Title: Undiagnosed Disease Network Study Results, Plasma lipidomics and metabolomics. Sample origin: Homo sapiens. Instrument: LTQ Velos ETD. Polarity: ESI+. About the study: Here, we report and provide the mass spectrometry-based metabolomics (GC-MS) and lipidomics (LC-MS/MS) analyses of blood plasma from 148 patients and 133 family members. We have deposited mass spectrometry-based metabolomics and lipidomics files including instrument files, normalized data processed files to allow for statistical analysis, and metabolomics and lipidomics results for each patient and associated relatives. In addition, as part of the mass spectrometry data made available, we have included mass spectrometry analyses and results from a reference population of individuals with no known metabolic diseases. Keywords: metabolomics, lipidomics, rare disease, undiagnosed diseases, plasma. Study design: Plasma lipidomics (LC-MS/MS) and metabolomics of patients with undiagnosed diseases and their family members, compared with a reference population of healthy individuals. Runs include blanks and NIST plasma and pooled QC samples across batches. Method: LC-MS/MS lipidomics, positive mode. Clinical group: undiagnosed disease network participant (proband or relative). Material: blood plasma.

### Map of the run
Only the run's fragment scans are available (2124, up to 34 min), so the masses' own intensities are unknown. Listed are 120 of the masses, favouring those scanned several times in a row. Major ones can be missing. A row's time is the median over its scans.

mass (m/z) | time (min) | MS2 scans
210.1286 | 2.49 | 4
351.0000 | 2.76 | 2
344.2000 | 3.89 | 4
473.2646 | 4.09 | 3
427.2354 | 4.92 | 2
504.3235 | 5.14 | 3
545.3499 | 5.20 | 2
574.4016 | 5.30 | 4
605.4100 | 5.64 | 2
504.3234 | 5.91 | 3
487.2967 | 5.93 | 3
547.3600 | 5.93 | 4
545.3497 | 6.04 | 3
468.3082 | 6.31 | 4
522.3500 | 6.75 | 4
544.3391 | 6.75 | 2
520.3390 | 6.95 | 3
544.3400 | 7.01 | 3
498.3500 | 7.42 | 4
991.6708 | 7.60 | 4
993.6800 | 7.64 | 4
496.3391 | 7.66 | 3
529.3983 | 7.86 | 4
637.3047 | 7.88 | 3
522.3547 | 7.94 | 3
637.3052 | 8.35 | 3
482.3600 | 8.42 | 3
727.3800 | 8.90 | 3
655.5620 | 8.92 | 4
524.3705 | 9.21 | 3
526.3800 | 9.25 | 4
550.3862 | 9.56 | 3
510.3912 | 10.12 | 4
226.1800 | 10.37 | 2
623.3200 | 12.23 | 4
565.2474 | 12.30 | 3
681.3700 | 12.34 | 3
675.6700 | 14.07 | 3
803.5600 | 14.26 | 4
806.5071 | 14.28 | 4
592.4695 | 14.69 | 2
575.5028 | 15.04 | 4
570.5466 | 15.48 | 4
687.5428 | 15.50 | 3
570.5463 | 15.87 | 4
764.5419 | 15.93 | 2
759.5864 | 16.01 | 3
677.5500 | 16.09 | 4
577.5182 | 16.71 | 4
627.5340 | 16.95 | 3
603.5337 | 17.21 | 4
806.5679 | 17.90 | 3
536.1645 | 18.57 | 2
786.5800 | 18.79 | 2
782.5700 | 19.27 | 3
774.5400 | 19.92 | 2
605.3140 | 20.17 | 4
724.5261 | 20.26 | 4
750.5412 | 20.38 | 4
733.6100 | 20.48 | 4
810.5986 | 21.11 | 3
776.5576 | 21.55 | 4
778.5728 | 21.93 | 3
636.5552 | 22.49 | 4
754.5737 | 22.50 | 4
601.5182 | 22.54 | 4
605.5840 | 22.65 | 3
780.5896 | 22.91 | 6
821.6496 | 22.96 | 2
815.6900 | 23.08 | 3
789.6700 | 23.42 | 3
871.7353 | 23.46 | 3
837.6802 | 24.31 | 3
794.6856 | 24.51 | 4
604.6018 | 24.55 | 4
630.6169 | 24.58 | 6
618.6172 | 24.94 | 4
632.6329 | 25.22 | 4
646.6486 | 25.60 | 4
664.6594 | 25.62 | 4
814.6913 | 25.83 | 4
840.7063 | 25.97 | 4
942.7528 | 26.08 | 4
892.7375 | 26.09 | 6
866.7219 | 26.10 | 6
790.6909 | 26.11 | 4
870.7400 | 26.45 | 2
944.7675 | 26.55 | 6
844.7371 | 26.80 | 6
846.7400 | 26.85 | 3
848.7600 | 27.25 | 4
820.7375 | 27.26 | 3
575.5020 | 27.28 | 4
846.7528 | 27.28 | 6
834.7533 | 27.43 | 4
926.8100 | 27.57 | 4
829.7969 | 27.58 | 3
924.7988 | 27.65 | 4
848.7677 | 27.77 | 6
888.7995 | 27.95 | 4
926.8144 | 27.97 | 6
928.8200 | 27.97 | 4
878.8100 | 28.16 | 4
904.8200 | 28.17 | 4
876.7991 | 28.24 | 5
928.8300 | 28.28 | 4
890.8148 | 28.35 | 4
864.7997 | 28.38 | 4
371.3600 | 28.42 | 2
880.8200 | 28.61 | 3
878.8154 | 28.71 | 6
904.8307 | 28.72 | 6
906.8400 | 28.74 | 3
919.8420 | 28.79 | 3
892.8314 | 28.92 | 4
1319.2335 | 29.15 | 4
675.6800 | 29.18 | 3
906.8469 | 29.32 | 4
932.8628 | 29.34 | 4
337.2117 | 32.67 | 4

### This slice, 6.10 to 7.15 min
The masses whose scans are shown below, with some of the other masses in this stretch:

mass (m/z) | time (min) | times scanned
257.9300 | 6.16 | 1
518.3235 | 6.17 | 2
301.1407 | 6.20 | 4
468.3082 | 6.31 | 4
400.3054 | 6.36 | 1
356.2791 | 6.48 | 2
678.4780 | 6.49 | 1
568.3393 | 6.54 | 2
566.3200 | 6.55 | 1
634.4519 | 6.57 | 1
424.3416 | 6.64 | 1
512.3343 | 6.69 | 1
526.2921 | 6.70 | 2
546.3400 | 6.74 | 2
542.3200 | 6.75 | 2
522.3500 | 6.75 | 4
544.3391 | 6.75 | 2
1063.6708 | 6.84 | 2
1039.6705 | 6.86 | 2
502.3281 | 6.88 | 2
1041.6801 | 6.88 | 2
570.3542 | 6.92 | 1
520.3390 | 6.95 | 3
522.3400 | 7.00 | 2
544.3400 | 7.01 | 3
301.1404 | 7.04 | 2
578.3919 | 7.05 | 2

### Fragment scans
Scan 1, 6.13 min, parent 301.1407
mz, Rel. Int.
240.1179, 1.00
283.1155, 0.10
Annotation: Composition C16H22NaO4+; not identified further. Another ion of the same compound would help confirm this. Much of the strong signal is not assigned to this ion.

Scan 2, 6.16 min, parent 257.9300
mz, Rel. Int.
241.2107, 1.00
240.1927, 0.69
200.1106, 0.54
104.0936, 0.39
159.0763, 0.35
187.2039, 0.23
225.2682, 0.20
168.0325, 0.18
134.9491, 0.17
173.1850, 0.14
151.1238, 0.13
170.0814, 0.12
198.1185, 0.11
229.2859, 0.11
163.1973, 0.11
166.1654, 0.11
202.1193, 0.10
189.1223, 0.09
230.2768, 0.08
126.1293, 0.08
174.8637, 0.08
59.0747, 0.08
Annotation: Formula: undetermined. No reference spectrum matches.

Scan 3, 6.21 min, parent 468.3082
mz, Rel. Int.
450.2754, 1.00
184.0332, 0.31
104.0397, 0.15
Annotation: Composition C22H47NO7P+; not identified further. Estimated probability 0.90. Class: Glycerophospholipids. A better scan would help confirm this.

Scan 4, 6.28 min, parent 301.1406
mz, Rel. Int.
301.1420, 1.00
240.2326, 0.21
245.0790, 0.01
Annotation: Composition C16H22NaO4+; not identified further. Another ion of the same compound would help confirm this.

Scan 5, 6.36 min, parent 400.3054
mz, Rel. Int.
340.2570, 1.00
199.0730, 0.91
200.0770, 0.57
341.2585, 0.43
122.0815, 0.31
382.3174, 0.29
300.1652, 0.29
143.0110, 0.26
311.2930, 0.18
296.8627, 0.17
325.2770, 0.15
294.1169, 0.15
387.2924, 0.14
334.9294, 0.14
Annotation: Ion formula probably C22H42NO5+. A better scan would help confirm this.

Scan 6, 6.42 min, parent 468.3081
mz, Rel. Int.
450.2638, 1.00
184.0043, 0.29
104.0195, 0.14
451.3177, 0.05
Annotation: Composition C22H47NO7P+; not identified further. A better scan would help confirm this. Much of the strong signal is not assigned to this ion.

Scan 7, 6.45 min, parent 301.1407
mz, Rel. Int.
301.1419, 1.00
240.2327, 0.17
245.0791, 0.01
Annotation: Composition C16H22NaO4+; not identified further. Another ion of the same compound would help confirm this.

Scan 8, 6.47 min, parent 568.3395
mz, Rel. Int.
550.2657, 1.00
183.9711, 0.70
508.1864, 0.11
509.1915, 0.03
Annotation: Ion formula probably C30H51NO7P+. A better scan would help confirm this. Much of the strong signal is not assigned to this ion.

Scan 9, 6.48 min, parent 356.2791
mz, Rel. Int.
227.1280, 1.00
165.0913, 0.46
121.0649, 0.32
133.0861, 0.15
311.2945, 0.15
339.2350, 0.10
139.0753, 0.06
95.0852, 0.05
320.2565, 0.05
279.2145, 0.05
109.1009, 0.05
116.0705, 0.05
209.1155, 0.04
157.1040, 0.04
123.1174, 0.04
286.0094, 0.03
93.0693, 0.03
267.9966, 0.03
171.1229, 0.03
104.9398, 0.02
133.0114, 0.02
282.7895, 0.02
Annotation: Tentatively CC(C)(C)CC(C)(C)c1ccc(OCCOCCOCCO)cc1 (C20H34O4, [M+NH4]+). Estimated probability 0.62.
Ranked candidates for C20H34O4 [M+NH4]+: CC(C)(C)CC(C)(C)c1ccc(OCCOCCOCCO)cc1, p=0.62; CCCCCC(C)(C)c1ccc(OCCOCCOCCO)cc1, p=0.06; other, p=0.32
Peak formulas, by exact mass: 227.1280: C12H19O4+ (loss of C8H19N); 165.0913: C10H13O2+; 139.0753: C8H11O2+; 121.0649: C8H9O+; 109.1009: C8H13+; 95.0852: C7H11+

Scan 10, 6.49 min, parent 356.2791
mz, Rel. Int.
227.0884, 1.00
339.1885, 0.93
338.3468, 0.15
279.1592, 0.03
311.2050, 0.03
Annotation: Composition C20H38NO4+; not identified further. A better scan would help confirm this. Much of the strong signal is not assigned to this ion.

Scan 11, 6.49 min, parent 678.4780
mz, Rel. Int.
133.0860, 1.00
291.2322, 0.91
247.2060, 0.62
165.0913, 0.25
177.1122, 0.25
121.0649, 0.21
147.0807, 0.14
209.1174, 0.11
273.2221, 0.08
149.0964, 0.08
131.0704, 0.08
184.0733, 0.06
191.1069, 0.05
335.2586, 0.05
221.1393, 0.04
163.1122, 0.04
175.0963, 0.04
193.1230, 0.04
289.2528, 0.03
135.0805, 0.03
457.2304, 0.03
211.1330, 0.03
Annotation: Tentatively CCCCCCCCCc1ccc(OCCOCCOCCOCCOCCOCCOCCOCCOCCOCCO)cc1 or a related isomer (C35H64O11, [M+NH4]+). Estimated probability 0.53. Class: Phenol ethers.
Ranked candidates for C35H64O11 [M+NH4]+: CCCCCCCCCc1ccc(OCCOCCOCCOCCOCCOCCOCCOCCOCCOCCO)cc1, p=0.34; CC(C)CC(C)CC(C)c1ccc(OCCOCCOCCOCCOCCOCCOCCOCCOCCOCCO)cc1, p=0.06; CCC(C)CCC(CC)c1ccc(OCCOCCOCCOCCOCCOCCOCCOCCOCCOCCO)cc1, p=0.06; CCCCCCC(C)(C)c1ccc(OCCOCCOCCOCCOCCOCCOCCOCCOCCOCCO)cc1, p=0.04; CC(C)CCCCCCc1ccc(OCCOCCOCCOCCOCCOCCOCCOCCOCCOCCO)cc1, p=0.03; other, p=0.47
Peak formulas, by exact mass: 335.2586: C21H35O3+; 291.2322: C19H31O2+; 273.2221: C19H29O+; 247.2060: C17H27O+; 221.1393: C10H21O5+; 209.1174: C12H17O3+; 193.1230: C12H17O2+; 191.1069: C12H15O2+; 177.1122: C8H17O4+; 175.0963: C8H15O4+; 165.0913: C10H13O2+; 163.1122: C11H15O+; 149.0964: C10H13O+; 147.0807: C10H11O+; 133.0860: C6H13O3+; 131.0704: C6H11O3+; 121.0649: C8H9O+

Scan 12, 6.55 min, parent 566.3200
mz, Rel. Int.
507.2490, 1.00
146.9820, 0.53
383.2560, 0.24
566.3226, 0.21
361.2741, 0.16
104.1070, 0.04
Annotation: Probably LPC 20:4, C28H50NO7P, as [M+Na]+. Estimated probability 0.85.
Peak formulas, by exact mass: 566.3226: precursor; 507.2490: C25H41NaO7P+ (loss of C3H9N); 361.2741: C23H37O3+; 146.9820: C2H5NaO4P+; 104.1070: C5H14NO+

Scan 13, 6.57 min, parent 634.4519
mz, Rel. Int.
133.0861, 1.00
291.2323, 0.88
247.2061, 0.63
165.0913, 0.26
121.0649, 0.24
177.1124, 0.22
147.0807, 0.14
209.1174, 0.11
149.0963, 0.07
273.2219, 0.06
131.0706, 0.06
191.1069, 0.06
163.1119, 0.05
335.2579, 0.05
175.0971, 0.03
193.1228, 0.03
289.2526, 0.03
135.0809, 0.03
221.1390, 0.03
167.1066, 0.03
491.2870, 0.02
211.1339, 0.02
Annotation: Tentatively Nonoxynol-9, CCCCCCCCCc1ccc(OCCOCCOCCOCCOCCOCCOCCOCCOCCO)cc1 (C33H60O10, [M+NH4]+). Estimated probability 0.52. Class: Phenol ethers.
Ranked candidates for C33H60O10 [M+NH4]+: Nonoxynol-9, CCCCCCCCCc1ccc(OCCOCCOCCOCCOCCOCCOCCOCCOCCO)cc1, p=0.52; CCC(C)CCC(CC)c1ccc(OCCOCCOCCOCCOCCOCCOCCOCCOCCO)cc1, p=0.07; CCC(C)CC(C)(CC)c1ccc(OCCOCCOCCOCCOCCOCCOCCOCCOCCO)cc1, p=0.06; CCCCCCC(C)(C)c1ccc(OCCOCCOCCOCCOCCOCCOCCOCCOCCO)cc1, p=0.05; other, p=0.30
Peak formulas, by exact mass: 335.2579: C21H35O3+; 291.2323: C19H31O2+; 273.2219: C19H29O+; 247.2061: C17H27O+; 209.1174: C12H17O3+; 191.1069: C12H15O2+; 177.1124: C8H17O4+; 165.0913: C10H13O2+; 163.1119: C11H15O+; 149.0963: C10H13O+; 147.0807: C10H11O+; 133.0861: C6H13O3+; 131.0706: C6H11O3+; 121.0649: C8H9O+

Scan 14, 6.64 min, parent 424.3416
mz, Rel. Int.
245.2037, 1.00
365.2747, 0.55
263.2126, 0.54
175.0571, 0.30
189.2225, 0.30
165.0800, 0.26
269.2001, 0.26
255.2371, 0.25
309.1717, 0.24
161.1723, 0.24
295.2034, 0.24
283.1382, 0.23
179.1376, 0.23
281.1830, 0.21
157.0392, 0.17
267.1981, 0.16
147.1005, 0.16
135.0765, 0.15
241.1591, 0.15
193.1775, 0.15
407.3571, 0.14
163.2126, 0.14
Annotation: Ion formula probably C25H46NO4+. A better scan would help confirm this. Much of the strong signal is not assigned to this ion.

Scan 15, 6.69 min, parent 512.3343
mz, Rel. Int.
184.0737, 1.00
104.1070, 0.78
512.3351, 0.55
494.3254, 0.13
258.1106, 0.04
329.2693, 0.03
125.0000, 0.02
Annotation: A weak lead: LPC 16:0;O, C24H50NO8P, [M+H]+. Estimated probability 0.97.
Peak formulas, by exact mass: 512.3351: precursor; 494.3254: C24H49NO7P+ (loss of H2O); 258.1106: C8H21NO6P+; 184.0737: C5H15NO4P+; 104.1070: C5H14NO+

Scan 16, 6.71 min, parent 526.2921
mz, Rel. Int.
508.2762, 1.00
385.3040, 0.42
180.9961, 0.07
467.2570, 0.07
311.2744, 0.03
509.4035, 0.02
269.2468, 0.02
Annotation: Composition C27H45NO7P+; not identified further. A better scan would help confirm this.

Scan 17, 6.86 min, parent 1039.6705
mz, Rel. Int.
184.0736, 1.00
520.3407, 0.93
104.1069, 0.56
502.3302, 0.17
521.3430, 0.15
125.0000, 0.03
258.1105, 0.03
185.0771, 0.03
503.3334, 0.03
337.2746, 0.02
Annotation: Ion formula probably C52H101N2O14P2+. Estimated probability 0.84. Class: Glycerophospholipids.
Peak formulas, by exact mass: 184.0736: C5H15NO4P+; 104.1069: C5H14NO+

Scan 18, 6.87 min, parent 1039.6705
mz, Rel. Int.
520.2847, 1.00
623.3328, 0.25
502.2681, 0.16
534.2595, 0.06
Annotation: Ion formula probably C52H101N2O14P2+. A better scan would help confirm this. Much of the strong signal is not assigned to this ion.

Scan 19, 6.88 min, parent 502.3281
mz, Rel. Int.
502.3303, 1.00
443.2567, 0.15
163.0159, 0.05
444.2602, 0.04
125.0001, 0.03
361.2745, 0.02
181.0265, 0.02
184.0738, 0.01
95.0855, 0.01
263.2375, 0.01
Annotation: Ion formula probably C26H49NO6P+. Estimated probability 0.88.
Peak formulas, by exact mass: 502.3303: precursor; 443.2567: C23H40O6P+ (loss of C3H9N); 361.2745: C23H37O3+; 184.0738: C5H15NO4P+; 181.0265: C5H10O5P+; 163.0159: C5H8O4P+; 125.0001: C2H6O4P+

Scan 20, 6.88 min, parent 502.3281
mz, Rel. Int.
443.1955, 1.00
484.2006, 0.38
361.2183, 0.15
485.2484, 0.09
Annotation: Ion formula probably C26H49NO6P+. A better scan would help confirm this. Much of the strong signal is not assigned to this ion.

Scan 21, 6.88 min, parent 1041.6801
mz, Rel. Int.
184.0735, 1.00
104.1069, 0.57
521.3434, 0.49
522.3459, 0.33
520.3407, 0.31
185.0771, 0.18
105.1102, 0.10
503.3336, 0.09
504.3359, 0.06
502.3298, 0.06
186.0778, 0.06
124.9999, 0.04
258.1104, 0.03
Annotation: Ion formula probably C52H101N2O14P2+. The selected precursor is its M+2 isotope peak. Estimated probability 0.70.

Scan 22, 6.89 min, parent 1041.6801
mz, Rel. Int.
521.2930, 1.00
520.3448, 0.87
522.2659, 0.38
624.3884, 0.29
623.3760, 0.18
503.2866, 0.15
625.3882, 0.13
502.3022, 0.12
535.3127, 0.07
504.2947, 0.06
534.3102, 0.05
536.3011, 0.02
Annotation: Ion formula probably C52H101N2O14P2+. The selected precursor is its M+2 isotope peak.

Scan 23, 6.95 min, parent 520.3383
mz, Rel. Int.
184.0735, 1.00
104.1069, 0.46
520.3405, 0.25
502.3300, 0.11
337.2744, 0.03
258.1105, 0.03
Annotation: Level 3: LPC 18:2 | C26H50NO7P | [M+H]+. The chain is known only by its carbons and double bonds.
Peak formulas, by exact mass: 520.3405: precursor; 502.3300: C26H49NO6P+ (loss of H2O); 184.0735: C5H15NO4P+; 104.1069: C5H14NO+

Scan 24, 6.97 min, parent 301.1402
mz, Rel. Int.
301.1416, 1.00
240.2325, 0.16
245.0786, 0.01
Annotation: Composition C16H22NaO4+; not identified further. Another ion of the same compound would help confirm this.

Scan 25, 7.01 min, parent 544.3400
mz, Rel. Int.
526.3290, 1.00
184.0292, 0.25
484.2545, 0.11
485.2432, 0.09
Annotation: Ion formula probably C28H51NO7P+. A better scan would help confirm this. Estimated probability 0.68.
Peak formulas, by exact mass: 526.3290: C28H49NO6P+ (loss of H2O); 184.0292: C8H9O3P+•

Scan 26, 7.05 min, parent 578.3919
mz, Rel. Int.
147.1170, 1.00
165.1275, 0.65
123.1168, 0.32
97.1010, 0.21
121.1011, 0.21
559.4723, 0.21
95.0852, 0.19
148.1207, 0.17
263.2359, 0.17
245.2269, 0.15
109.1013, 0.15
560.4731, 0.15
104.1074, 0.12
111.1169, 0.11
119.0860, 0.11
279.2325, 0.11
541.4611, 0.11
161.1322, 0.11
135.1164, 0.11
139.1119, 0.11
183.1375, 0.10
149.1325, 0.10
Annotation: Small ions: 165.1275 C11H17O+, 161.1322 C12H17+, 149.1325 C11H17+, 147.1170 C11H15+, 139.1119 C9H15O+, 135.1164 C10H15+, 123.1168 C9H15+, 121.1011 C9H13+, 119.0860 C9H11+, 111.1169 C8H15+, 109.1013 C8H13+, 104.1074 C5H14NO+, 97.1010 C7H13+, 95.0852 C7H11+. Formula: undetermined. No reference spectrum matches.

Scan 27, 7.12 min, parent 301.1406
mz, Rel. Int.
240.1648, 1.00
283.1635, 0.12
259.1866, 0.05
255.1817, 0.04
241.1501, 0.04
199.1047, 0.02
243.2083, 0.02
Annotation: Composition C16H22NaO4+; not identified further. Another ion of the same compound would help confirm this. Much of the strong signal is not assigned to this ion.

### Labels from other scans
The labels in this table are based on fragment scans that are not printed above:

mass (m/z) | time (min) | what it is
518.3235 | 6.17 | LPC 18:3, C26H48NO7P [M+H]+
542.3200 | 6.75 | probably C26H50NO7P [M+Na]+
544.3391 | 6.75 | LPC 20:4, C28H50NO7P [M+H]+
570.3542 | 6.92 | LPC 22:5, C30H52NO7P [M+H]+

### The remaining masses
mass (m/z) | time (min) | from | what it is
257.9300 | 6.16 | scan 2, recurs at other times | not assigned (perhaps background, or a peak's tail)
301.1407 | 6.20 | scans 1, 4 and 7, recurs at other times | probably C16H22NaO4+ (the spectrum may be mixed) (perhaps background, or a peak's tail)
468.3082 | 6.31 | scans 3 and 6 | probably C22H47NO7P+
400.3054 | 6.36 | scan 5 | tentatively C22H42NO5+
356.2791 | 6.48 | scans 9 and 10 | tentatively CC(C)(C)CC(C)(C)c1ccc(OCCOCCOCCO)cc1, C20H34O4 [M+NH4]+, usually a lab contaminant
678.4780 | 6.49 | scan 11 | tentatively CCCCCCCCCc1ccc(OCCOCCOCCOCCOCCOCCOCCOCCOCCOCCO)cc1 or an isomer, C35H64O11 [M+NH4]+, usually a lab contaminant
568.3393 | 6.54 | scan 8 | tentatively C30H51NO7P+ (the spectrum may be mixed)
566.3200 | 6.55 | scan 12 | likely LPC 20:4, C28H50NO7P [M+Na]+
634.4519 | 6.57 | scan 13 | tentatively Nonoxynol-9, C33H60O10 [M+NH4]+, usually a lab contaminant
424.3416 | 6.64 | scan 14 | tentatively C25H46NO4+ (the spectrum may be mixed)
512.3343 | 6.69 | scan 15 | tentatively LPC 16:0;O, C24H50NO8P [M+H]+
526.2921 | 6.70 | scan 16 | probably C27H45NO7P+
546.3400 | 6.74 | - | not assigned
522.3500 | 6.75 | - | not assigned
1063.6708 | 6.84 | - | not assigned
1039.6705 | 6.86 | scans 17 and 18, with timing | probably [2M+H]+ of the molecule that gives 520.3390 (LPC 18:2)
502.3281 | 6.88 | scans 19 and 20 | tentatively C26H49NO6P+
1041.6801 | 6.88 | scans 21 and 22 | perhaps an isotope peak of C52H101N2O14P2+
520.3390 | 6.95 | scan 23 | LPC 18:2, C26H50NO7P [M+H]+
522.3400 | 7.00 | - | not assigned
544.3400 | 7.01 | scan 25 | tentatively C28H51NO7P+
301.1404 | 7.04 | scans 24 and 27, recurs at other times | probably C16H22NaO4+ (perhaps background, or a peak's tail)
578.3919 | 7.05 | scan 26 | not assigned

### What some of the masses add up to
- At 6.95 min, 2 masses probably come from one molecule, LPC 18:2 (C26H50NO7P): 520.3390 [M+H]+ and 1039.6705 [2M+H]+.